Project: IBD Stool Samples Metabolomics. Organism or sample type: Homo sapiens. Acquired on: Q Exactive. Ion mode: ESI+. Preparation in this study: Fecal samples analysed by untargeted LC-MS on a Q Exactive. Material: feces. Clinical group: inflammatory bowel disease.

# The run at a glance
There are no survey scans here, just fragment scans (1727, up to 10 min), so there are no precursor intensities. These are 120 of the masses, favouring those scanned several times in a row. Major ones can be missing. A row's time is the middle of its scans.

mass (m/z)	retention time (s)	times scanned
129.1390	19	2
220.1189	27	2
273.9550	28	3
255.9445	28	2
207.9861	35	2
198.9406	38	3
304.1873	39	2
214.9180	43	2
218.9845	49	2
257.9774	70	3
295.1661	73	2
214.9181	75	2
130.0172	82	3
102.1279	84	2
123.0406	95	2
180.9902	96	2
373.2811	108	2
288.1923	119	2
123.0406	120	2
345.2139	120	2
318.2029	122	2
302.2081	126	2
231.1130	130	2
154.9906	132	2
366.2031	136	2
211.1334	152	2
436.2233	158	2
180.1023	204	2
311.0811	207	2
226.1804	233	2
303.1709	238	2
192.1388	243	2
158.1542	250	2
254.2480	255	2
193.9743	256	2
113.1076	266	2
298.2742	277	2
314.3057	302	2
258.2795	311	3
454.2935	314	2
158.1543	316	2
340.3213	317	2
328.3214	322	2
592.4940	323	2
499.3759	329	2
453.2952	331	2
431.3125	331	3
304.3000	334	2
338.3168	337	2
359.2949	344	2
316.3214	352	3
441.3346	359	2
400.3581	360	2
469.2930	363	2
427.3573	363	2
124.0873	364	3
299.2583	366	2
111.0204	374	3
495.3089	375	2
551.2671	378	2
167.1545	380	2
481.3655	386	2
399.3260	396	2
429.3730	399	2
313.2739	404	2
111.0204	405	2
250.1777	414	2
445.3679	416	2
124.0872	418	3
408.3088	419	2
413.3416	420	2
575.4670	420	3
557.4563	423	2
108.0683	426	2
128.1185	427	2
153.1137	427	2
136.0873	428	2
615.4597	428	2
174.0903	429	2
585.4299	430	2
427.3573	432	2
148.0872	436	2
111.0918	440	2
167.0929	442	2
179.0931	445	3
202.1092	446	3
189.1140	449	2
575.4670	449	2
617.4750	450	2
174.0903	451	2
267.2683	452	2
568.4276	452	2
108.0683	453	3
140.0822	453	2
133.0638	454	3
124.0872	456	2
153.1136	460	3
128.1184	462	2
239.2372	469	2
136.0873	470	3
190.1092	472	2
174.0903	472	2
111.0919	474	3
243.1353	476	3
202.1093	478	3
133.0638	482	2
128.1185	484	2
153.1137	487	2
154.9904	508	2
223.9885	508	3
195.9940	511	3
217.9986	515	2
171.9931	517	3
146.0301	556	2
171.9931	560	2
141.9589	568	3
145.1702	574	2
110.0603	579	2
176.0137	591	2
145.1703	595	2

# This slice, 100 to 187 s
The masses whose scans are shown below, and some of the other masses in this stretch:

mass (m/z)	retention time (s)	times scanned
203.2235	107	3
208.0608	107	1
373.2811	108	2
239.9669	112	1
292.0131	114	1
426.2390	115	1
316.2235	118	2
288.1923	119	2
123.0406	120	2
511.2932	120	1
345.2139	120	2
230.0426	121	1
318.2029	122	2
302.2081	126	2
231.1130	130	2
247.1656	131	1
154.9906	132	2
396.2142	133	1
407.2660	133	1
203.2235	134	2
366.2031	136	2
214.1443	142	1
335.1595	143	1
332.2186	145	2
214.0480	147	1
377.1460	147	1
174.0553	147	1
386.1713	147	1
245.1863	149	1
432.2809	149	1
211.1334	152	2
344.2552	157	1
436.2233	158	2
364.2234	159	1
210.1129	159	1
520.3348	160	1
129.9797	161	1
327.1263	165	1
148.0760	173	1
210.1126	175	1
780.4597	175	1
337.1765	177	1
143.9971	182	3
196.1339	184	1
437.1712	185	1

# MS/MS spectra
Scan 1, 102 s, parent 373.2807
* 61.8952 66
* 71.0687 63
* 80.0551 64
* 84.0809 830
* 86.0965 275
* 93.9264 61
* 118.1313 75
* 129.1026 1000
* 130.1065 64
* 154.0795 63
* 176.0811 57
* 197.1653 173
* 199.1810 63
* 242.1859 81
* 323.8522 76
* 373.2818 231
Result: Assigned ions: 197.1653 C11H21N2O+, 129.1026 C6H13N2O+, 86.0965 C5H12N+, 84.0809 C5H10N+. [M+H]+ of C18H36N4O4; a weak lead is Leu-Lys-Leu, CC(C)CC(N)C(=O)NC(CCCCN)C(=O)NC(CC(C)C)C(=O)O or something close to it. Confidence 0.52. Class: Polypeptides.

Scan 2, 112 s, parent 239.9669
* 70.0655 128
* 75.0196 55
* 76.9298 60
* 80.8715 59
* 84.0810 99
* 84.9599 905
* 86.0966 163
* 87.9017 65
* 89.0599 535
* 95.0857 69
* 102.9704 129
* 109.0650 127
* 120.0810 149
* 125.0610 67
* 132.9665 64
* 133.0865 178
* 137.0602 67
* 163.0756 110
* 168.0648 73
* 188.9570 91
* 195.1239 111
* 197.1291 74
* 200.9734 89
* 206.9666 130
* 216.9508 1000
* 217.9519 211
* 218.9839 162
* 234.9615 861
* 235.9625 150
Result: Probably not a sample metabolite as such: calcium adduct ion, CaC3H6NO9+. Confidence 0.56.

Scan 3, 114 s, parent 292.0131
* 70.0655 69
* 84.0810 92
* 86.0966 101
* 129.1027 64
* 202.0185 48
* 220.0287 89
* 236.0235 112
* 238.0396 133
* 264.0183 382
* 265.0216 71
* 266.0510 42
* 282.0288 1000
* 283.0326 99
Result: Reads as metal adduct ion. Confidence 0.54.

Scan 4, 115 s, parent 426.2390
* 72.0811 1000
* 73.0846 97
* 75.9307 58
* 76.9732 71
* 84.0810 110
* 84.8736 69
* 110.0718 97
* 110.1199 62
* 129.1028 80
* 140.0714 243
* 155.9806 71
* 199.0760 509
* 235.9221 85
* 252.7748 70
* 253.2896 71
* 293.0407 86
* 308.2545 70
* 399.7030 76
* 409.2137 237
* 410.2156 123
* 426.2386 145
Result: Neutral losses: NH3 to 409.2137. Ion formula probably C24H32N3O4+. Confidence 0.82.

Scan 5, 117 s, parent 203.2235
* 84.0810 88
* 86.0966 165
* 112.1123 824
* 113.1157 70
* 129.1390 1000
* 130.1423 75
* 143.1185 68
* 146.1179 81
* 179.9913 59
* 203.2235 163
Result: [M+H]+ of C10H26N4; best candidate, uncertain: Spermine, NCCCNCCCCNCCCN. This spectrum alone may not be enough to confirm it. Confidence 0.57.
Possible structures for C10H26N4 [M+H]+ (probability): 0.57 Spermine, NCCCNCCCCNCCCN | 0.43 something else

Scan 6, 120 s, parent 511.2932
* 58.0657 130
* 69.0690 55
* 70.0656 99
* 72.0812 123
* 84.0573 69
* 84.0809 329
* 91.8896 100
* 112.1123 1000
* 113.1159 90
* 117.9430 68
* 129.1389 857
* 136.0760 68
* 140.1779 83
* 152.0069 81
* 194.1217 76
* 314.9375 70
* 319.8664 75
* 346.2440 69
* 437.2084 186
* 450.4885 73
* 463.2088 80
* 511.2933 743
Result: By mass alone: 129.1389 C7H17N2+, 112.1123 C7H14N+, 84.0809 C5H10N+, 72.0812 C4H10N+, 58.0657 C3H8N+.

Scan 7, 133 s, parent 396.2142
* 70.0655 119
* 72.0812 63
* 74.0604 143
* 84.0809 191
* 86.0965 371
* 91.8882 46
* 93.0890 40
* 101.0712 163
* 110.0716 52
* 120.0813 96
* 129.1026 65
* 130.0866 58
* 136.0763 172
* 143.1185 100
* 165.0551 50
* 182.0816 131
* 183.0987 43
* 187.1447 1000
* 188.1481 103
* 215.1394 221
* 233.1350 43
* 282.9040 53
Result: Peaks explained: 187.1447 C9H19N2O2+, 86.0965 C5H12N+. C19H30N3O6+; most likely C19H29N3O6 as [M+H]+. No structure assigned. Confidence 0.98. Class: Polypeptides.
Possible structures for C19H29N3O6 [M+H]+ (probability): 0.27 Thr-Leu-Tyr, CC(C)CC(NC(=O)C(N)C(C)O)C(=O)NC(Cc1ccc(O)cc1)C(=O)O | 0.11 Thr-Ile-Tyr, CCC(C)C(NC(=O)C(N)C(C)O)C(=O)NC(Cc1ccc(O)cc1)C(=O)O | 0.62 something else

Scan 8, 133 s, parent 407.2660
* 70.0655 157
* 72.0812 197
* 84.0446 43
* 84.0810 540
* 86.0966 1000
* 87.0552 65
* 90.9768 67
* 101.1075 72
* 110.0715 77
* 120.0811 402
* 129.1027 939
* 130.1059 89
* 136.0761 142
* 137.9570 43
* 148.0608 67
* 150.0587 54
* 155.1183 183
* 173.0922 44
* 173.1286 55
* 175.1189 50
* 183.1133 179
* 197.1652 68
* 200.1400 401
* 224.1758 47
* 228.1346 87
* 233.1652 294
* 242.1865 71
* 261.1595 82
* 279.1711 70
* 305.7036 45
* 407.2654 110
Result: Assigned product ions: 129.1027 C6H13N2O+, 86.0966 C5H12N+. C21H35N4O4+; most likely C21H34N4O4 as [M+H]+. No structure assigned. Confidence 0.95. Class: Polypeptides.
Possible structures for C21H34N4O4 [M+H]+ (probability): 0.17 Lys-Leu-Phe, CC(C)CC(NC(=O)C(N)CCCCN)C(=O)NC(Cc1ccccc1)C(=O)O | 0.12 Lys-Ile-Phe, CCC(C)C(NC(=O)C(N)CCCCN)C(=O)NC(Cc1ccccc1)C(=O)O | 0.05 Leu-Lys-Phe, CC(C)CC(N)C(=O)NC(CCCCN)C(=O)NC(Cc1ccccc1)C(=O)O | 0.66 something else

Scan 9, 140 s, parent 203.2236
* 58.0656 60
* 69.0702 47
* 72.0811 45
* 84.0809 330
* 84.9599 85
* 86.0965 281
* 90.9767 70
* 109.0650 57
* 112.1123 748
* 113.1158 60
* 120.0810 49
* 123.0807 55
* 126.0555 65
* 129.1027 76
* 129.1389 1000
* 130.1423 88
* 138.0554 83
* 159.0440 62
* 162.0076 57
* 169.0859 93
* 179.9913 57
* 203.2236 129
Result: [M+H]+ of C10H26N4; best candidate, uncertain: Spermine, NCCCNCCCCNCCCN. This spectrum alone may not be enough to confirm it. Confidence 0.58.
Possible structures for C10H26N4 [M+H]+ (probability): 0.58 Spermine, NCCCNCCCCNCCCN | 0.42 something else

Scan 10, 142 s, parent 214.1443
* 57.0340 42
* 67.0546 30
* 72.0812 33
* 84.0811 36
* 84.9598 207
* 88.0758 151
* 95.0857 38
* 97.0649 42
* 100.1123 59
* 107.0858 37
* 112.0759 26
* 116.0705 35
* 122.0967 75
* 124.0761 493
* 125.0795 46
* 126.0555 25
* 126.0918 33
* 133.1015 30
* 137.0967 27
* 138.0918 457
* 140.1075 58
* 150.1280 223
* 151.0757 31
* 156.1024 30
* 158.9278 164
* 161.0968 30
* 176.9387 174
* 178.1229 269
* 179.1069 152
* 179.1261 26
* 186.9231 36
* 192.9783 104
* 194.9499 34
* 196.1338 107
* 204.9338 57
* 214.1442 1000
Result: Neutral losses: H2O to 196.1338, H2O + NH3 to 179.1069, 2 H2O to 178.1229, CH2O2 + H2O to 150.1280. Assigned product ions: 178.1229 C11H16NO+, 150.1280 C10H16N+, 138.0918 C8H12NO+, 124.0761 C7H10NO+. C11H20NO3+; most likely C11H19NO3 as [M+H]+. No structure assigned. Confidence 0.84.

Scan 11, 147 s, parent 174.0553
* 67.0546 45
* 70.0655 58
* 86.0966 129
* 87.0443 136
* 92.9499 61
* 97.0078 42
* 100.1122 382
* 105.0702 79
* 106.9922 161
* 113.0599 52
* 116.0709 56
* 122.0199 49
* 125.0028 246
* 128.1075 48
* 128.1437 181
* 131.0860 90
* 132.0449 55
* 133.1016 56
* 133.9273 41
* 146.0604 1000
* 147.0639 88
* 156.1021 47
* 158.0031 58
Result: Neutral losses: CO to 146.0604. Ion formula C10H8NO2+; adduct and structure open. This scan alone may not settle the call.

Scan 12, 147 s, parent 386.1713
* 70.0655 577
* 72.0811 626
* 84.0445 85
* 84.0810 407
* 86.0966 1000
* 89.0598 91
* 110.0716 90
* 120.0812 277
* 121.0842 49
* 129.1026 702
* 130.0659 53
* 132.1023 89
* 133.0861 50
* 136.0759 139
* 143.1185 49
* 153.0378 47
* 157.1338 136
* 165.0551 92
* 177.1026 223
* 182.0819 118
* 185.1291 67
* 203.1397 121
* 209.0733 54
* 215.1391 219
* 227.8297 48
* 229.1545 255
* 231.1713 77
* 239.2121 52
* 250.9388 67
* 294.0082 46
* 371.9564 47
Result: Ion formula probably C20H24N3O5+. Another ion of the same compound would help confirm this. Confidence 0.87.

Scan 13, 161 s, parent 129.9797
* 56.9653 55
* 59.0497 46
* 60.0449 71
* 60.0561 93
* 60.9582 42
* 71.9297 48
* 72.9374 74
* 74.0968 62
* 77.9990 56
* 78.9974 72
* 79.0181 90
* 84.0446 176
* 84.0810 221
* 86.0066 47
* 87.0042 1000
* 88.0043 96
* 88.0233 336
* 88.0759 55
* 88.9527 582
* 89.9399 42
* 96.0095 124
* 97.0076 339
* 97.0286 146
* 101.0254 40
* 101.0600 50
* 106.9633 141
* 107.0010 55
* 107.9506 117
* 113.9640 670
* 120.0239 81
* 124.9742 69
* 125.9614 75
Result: Probably not a sample metabolite as such: nickel adduct ion, NiC3H6NO+. Confidence 0.91.

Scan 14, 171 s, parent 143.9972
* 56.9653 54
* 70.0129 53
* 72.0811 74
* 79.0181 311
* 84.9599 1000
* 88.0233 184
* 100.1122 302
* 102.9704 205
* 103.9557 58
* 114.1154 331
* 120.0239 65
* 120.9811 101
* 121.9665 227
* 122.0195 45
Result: By mass alone: 79.0181 C5H3O+.

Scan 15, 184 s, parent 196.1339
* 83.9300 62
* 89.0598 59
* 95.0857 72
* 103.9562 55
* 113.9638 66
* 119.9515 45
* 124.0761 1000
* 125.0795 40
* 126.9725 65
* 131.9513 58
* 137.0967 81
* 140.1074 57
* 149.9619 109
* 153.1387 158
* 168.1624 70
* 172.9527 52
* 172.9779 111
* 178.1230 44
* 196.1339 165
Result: Fragment formulas: 178.1230 C11H16NO+, 140.1074 C8H14NO+, 137.0967 C9H13O+, 124.0761 C7H10NO+, 95.0857 C7H11+. Ion formula probably C11H18NO2+. Confidence 0.53.

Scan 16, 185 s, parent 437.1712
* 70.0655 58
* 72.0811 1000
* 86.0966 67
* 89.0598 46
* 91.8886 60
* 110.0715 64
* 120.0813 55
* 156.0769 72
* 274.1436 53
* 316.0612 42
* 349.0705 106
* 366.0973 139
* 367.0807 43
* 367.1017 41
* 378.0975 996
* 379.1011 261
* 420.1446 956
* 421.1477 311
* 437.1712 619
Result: Neutral losses: NH3 to 420.1446, C3H9N to 378.0975. Assigned product ions: 420.1446 C24H22NO6+, 378.0975 C21H16NO6+, 366.0973 C20H16NO6+, 72.0811 C4H10N+. Ion formula probably C24H25N2O6+. Confidence 0.82.

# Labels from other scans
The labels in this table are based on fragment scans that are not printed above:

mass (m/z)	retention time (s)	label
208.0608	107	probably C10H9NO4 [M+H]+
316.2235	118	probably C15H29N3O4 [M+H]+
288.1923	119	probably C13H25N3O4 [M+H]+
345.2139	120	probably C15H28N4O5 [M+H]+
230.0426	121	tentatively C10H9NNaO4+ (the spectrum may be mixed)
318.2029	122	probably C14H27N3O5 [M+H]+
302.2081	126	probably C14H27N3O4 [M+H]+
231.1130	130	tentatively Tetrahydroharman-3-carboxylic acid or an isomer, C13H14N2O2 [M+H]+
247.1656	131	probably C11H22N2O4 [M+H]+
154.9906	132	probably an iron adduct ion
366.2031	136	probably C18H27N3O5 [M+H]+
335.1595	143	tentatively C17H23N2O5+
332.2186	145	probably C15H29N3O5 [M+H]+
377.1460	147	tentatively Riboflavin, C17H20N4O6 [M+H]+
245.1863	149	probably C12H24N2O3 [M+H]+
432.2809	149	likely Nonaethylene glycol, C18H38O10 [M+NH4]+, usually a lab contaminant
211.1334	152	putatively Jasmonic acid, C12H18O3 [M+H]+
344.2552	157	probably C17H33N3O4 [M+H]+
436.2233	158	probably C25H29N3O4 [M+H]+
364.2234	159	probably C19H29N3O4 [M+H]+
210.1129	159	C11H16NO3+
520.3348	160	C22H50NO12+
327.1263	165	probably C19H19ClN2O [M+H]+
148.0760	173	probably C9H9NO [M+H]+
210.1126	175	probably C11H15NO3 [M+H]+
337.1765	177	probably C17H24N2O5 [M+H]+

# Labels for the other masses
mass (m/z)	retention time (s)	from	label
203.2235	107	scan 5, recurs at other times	tentatively Spermine, C10H26N4 [M+H]+ (perhaps background, or a peak's tail)
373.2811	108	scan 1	tentatively Leu-Lys-Leu or an isomer, C18H36N4O4 [M+H]+
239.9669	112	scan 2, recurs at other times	probably a calcium adduct ion (perhaps background, or a peak's tail)
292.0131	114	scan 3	probably a metal adduct ion
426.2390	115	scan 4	tentatively C24H32N3O4+
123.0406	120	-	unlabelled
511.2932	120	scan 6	unlabelled
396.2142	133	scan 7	probably C19H29N3O6 [M+H]+
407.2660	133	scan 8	probably C21H34N4O4 [M+H]+
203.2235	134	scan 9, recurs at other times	tentatively Spermine, C10H26N4 [M+H]+ (perhaps background, or a peak's tail)
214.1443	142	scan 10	probably C11H19NO3 [M+H]+
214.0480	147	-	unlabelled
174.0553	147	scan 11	probably C10H8NO2+
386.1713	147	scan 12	tentatively C20H24N3O5+
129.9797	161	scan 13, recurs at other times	probably a nickel adduct ion (perhaps background, or a peak's tail)
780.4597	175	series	probably an ethoxylated polymer, in a series with steps of C2H4O
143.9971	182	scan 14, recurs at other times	unlabelled (perhaps background, or a peak's tail)
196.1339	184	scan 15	tentatively C11H18NO2+
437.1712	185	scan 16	tentatively C24H25N2O6+